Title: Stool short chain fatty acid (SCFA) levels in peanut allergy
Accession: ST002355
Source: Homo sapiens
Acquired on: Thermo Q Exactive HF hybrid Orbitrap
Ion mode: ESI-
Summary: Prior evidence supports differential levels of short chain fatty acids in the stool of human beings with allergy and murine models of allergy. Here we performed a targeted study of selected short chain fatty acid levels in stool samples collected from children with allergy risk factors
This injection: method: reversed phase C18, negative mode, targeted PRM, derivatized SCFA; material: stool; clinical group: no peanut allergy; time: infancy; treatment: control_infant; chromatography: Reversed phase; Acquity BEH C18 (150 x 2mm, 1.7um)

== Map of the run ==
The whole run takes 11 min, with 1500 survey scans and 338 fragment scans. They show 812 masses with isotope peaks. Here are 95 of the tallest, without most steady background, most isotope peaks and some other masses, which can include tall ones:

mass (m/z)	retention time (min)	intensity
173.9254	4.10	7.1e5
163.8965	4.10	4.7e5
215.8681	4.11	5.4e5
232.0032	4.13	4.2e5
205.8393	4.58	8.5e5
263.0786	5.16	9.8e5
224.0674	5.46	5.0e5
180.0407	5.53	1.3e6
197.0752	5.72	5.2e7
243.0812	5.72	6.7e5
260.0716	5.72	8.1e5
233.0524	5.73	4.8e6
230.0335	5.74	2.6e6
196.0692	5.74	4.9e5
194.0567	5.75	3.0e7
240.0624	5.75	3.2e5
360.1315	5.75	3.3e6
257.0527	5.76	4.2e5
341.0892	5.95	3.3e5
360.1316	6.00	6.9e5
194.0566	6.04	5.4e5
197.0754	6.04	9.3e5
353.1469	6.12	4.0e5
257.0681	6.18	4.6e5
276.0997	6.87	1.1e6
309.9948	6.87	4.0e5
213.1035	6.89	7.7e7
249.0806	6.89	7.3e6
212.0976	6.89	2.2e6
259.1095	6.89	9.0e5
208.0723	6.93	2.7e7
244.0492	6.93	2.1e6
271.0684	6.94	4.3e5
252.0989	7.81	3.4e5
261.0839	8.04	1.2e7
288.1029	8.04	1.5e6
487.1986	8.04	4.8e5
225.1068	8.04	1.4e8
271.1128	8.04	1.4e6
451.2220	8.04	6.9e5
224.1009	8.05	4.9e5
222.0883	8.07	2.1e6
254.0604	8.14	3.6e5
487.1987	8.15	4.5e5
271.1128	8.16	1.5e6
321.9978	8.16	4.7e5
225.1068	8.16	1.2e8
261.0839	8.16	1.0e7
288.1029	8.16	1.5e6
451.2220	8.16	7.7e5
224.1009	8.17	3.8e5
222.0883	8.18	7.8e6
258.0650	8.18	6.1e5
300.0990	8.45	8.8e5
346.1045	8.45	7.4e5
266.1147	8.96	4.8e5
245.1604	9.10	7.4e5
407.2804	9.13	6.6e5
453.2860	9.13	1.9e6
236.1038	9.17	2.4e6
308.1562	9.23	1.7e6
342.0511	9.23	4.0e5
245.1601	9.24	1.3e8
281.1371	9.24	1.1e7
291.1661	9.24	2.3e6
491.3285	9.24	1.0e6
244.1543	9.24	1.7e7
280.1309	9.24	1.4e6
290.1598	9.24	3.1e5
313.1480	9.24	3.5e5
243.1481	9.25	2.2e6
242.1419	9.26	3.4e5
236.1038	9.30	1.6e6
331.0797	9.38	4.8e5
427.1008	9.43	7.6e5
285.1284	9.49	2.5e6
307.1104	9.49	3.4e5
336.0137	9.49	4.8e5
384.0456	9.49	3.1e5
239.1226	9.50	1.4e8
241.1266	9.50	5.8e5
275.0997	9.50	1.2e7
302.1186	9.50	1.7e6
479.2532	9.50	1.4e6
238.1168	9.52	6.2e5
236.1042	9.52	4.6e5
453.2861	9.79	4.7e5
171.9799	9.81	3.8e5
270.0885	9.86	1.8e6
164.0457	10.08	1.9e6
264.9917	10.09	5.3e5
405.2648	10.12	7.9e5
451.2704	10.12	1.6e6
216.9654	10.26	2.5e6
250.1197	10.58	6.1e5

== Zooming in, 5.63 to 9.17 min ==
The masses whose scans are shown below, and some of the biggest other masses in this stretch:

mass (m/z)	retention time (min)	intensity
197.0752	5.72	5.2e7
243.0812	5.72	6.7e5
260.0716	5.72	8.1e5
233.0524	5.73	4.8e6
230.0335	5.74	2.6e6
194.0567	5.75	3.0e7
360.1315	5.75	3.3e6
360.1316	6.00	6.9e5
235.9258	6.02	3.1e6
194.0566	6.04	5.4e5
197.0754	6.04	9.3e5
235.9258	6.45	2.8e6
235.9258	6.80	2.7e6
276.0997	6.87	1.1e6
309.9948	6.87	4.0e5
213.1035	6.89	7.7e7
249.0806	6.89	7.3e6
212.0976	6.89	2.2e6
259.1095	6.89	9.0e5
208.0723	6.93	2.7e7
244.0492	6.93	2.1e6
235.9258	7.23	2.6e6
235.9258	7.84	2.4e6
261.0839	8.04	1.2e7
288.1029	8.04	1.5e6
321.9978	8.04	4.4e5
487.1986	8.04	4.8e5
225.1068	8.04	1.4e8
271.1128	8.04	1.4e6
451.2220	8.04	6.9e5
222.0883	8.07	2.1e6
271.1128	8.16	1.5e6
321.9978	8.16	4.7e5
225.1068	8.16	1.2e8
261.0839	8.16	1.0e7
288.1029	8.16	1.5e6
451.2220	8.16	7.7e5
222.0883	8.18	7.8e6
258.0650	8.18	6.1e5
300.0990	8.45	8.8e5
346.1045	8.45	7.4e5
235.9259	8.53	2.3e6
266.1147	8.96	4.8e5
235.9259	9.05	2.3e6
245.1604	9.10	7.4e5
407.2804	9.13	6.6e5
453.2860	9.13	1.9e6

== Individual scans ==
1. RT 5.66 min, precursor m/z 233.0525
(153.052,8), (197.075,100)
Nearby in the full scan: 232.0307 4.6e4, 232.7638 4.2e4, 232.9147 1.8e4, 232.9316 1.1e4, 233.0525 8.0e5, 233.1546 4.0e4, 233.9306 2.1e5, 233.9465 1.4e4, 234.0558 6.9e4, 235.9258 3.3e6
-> Ion formula probably C9H14ClN2OS-. A better scan would help confirm this. Estimated probability 0.82.
Peak assignments: m/z 197.075 C9H13N2OS- loss of HCl

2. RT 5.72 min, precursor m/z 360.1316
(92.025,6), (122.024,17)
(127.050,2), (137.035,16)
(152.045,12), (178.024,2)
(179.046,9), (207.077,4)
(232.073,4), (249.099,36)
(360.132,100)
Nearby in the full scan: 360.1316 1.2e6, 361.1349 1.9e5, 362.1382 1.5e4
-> No formula scored well. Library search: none.

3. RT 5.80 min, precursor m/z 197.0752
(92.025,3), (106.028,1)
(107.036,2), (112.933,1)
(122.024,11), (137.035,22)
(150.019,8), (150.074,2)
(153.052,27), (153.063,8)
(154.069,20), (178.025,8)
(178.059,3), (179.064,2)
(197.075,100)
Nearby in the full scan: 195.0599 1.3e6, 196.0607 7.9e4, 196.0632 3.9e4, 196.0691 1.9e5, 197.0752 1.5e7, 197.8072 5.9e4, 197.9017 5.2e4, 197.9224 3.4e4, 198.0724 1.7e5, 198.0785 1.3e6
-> Comes out with scan 1, and together they fit one molecule, C9H14N2OS, as [M+Cl]- there and [M-H]- here. Going by this scan only: Mass differences fit HNCO to 154.069. No formula scored well. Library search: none.

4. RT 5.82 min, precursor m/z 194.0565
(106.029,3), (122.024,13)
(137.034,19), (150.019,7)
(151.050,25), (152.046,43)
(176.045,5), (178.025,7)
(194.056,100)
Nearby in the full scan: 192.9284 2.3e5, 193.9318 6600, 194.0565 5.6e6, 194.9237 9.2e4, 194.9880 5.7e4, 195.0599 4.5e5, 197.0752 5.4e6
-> Tentatively N'-(4-nitrophenyl)acetohydrazide, CC(=O)NNc1ccc([N+](=O)[O-])cc1 or a related isomer (C8H9N3O3, [M-H]-). Estimated probability 0.51.
Candidates for C8H9N3O3 [M-H]-, with the chance of each: N'-(4-nitrophenyl)acetohydrazide, CC(=O)NNc1ccc([N+](=O)[O-])cc1 (0.33); none of these (0.67)
Peak assignments: m/z 194.056 precursor; m/z 178.025 C7H4N3O3- loss of CH4; m/z 176.045 C8H6N3O2- loss of H2O; m/z 152.046 C6H6N3O2- loss of C2H2O; m/z 151.050 C7H7N2O2- loss of HNCO; m/z 150.019 C7H4NO3- loss of CH4N2; m/z 122.024 C6H4NO2- loss of C2H4N2O; m/z 106.029 C6H4NO- loss of C2H4N2O2

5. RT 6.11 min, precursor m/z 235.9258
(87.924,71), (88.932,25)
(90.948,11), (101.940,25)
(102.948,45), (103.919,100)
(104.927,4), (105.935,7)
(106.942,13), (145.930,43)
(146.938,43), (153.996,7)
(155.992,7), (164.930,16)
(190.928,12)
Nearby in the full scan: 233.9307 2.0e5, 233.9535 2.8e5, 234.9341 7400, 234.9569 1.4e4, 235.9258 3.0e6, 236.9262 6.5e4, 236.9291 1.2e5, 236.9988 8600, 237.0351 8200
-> Reads as inorganic or metal-containing ion. Estimated probability 0.80.

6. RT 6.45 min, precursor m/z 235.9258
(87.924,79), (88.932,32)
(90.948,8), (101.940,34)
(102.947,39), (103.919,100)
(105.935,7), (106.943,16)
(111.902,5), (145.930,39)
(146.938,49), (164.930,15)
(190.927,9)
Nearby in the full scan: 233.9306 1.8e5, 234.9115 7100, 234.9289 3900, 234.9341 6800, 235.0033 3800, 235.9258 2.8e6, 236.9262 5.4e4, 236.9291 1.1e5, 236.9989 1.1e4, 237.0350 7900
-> Reads as inorganic or metal-containing ion. Estimated probability 0.80.

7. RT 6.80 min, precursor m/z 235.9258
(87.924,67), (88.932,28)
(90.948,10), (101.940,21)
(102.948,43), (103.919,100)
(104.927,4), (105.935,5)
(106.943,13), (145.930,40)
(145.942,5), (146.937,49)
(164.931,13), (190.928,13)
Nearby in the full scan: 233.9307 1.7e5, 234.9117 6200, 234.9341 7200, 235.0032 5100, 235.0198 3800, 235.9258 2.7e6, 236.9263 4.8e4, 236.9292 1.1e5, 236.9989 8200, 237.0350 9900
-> Reads as inorganic or metal-containing ion. Estimated probability 0.80.

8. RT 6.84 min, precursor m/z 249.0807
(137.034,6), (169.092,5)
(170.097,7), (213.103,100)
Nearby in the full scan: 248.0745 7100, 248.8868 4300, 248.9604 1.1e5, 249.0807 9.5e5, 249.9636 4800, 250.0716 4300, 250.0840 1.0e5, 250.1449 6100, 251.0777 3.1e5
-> Mass differences fit HCl to 213.103. No formula scored well. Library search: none.

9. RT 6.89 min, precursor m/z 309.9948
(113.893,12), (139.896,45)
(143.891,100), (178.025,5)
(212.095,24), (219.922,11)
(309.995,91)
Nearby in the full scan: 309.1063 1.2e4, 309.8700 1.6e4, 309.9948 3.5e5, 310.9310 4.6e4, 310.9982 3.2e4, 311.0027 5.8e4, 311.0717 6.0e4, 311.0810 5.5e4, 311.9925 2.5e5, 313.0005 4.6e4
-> Reads as inorganic or metal-containing ion. Estimated probability 0.80.

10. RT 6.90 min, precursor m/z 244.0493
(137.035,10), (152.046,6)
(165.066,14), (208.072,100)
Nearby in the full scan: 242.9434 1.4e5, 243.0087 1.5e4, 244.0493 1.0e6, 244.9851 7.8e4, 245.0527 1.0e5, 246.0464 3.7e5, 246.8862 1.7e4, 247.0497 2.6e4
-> Ion formula probably C9H11ClN3O3-. Estimated probability 0.67.
Candidates for C9H11N3O3 [M+Cl]-, with the chance of each: N'-(4-nitrophenyl)propanehydrazide, CCC(=O)NNc1ccc([N+](=O)[O-])cc1 (0.39); 2-(ethylamino)-5-nitrobenzamide, CCNc1ccc([N+](=O)[O-])cc1C(N)=O (0.04); none of these (0.57)
Peak assignments: m/z 208.072 C9H10N3O3- loss of HCl; m/z 165.066 C8H9N2O2- loss of CH2ClNO; m/z 152.046 C6H6N3O2- loss of C3H5ClO

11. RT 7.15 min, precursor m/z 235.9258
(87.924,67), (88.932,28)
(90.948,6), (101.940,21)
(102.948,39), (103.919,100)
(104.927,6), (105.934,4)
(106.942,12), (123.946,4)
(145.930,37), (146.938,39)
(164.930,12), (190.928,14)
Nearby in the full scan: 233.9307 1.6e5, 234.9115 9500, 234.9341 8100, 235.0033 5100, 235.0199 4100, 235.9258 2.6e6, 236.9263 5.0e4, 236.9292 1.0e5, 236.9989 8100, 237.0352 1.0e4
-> Reads as inorganic or metal-containing ion. Estimated probability 0.80.

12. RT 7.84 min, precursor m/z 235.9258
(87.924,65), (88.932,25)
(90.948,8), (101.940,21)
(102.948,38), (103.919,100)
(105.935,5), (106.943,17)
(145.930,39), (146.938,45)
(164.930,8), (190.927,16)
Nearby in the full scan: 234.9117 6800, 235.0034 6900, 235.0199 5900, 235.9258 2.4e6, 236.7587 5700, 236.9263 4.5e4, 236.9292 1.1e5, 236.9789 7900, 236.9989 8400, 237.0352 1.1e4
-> Reads as inorganic or metal-containing ion. Estimated probability 0.80.

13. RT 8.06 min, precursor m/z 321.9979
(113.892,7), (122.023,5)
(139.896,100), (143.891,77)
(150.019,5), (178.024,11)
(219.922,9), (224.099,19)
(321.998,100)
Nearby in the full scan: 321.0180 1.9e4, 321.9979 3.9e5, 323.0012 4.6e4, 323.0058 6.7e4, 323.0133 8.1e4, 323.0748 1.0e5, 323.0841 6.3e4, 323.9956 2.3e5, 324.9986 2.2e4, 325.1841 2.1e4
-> Reads as inorganic or metal-containing ion. Estimated probability 0.80.

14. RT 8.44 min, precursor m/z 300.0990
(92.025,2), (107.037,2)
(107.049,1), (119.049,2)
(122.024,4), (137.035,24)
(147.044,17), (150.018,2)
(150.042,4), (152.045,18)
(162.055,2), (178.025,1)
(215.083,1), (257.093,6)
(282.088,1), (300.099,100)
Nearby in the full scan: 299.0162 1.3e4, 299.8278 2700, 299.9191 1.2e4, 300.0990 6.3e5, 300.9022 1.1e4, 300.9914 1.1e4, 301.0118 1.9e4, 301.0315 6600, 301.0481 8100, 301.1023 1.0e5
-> Ion formula probably C15H14N3O4-. Estimated probability 0.83.
Peak assignments: m/z 300.099 precursor; m/z 178.025 C7H4N3O3-; m/z 162.055 C9H8NO2-; m/z 152.045 C6H6N3O2-; m/z 150.042 C7H6N2O2-•; m/z 150.018 C7H4NO3-; m/z 147.044 C9H7O2-; m/z 122.024 C6H4NO2-; m/z 119.049 C8H7O-; m/z 92.025 C4H2N3-

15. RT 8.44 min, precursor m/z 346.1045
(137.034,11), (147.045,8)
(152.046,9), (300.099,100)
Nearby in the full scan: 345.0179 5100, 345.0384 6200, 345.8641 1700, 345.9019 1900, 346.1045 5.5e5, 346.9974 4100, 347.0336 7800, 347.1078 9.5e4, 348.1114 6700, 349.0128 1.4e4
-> Ion formula probably C16H16N3O6-. A better scan would help confirm this.

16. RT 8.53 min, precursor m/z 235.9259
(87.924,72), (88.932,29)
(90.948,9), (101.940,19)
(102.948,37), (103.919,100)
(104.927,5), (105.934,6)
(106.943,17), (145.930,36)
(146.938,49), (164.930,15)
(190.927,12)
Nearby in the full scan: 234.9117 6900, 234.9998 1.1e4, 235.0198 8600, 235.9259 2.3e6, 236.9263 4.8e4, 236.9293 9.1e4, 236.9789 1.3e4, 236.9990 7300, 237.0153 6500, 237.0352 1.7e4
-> Reads as inorganic or metal-containing ion. Estimated probability 0.80.

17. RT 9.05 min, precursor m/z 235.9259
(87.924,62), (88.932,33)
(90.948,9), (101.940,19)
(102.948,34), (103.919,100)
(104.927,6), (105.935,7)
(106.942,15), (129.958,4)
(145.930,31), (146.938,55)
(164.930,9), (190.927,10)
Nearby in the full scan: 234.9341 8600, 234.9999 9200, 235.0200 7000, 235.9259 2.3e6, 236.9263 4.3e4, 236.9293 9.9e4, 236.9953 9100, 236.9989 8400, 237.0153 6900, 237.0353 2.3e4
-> Reads as inorganic or metal-containing ion. Estimated probability 0.80.

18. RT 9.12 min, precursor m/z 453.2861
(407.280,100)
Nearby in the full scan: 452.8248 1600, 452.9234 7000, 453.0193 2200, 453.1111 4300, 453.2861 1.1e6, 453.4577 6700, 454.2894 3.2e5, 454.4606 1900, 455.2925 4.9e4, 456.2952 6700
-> Composition C25H41O7-; not identified further.

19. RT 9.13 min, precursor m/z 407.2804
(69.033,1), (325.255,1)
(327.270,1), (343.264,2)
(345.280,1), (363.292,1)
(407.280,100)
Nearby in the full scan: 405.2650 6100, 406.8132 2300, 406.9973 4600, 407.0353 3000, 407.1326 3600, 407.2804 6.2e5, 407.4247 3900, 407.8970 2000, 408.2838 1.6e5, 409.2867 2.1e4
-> Composition C24H39O5-; not identified further. This ion alone may not settle the call.

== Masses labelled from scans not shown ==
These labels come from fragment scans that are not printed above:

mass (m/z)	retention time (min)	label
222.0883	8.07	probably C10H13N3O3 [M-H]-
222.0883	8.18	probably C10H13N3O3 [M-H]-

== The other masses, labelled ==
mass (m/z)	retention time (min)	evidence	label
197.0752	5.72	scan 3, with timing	probably [M-H]- of the molecule that gives 233.0524 (tentatively C9H14N2OS)
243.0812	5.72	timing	probably [M+HCOO]- of the molecule that gives 233.0524 (tentatively C9H14N2OS)
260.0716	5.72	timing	probably [M+NO3]- of the molecule that gives 233.0524 (tentatively C9H14N2OS)
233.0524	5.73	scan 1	tentatively C9H14ClN2OS-, which with 197.0752, 243.0812 and 260.0716 fits [M+Cl]- of C9H14N2OS
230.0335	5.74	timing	probably [M+Cl]- of the molecule that gives 194.0567 (tentatively N'-(4-nitrophenyl)acetohydrazide or an isomer)
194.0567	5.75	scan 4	tentatively N'-(4-nitrophenyl)acetohydrazide or an isomer, C8H9N3O3 [M-H]-
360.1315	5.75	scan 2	unknown
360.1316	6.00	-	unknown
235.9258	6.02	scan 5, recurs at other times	probably an inorganic or metal-containing ion (perhaps background, or a peak's tail)
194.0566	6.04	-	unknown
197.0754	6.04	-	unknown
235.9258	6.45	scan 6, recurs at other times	probably an inorganic or metal-containing ion (perhaps background, or a peak's tail)
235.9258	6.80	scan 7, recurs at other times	probably an inorganic or metal-containing ion (perhaps background, or a peak's tail)
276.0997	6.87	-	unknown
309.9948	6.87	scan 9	probably an inorganic or metal-containing ion
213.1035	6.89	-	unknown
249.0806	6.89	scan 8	unknown
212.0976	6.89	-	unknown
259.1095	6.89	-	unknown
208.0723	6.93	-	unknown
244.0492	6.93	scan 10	tentatively C9H11ClN3O3-
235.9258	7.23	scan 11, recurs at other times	probably an inorganic or metal-containing ion (perhaps background, or a peak's tail)
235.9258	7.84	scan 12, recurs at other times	probably an inorganic or metal-containing ion (perhaps background, or a peak's tail)
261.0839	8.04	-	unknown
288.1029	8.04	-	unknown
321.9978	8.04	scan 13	probably an inorganic or metal-containing ion
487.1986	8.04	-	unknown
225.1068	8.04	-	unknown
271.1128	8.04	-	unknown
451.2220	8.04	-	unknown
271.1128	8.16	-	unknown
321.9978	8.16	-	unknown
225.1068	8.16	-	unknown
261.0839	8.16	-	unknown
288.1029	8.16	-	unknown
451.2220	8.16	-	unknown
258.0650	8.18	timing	probably [M+Cl]- of the molecule that gives 222.0883 (C10H13N3O3)
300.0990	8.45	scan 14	tentatively C15H14N3O4-
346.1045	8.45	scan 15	tentatively C16H16N3O6-
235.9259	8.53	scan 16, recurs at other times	probably an inorganic or metal-containing ion (perhaps background, or a peak's tail)
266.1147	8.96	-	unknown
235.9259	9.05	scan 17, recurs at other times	probably an inorganic or metal-containing ion (perhaps background, or a peak's tail)
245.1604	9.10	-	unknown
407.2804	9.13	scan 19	probably C24H39O5-
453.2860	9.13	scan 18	probably C25H41O7-

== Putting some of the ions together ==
- At 5.73 min, 4 masses probably come from one molecule, C9H14N2OS: 233.0524 [M+Cl]-, 197.0752 [M-H]-, 243.0812 [M+HCOO]- and 260.0716 [M+NO3]-.
- At 5.75 min, 2 masses probably come from one molecule, tentatively N'-(4-nitrophenyl)acetohydrazide or an isomer (C8H9N3O3): 194.0567 [M-H]- and 230.0335 [M+Cl]-.
- At 8.18 min, 2 masses probably come from one molecule, C10H13N3O3: 222.0883 [M-H]- and 258.0650 [M+Cl]-.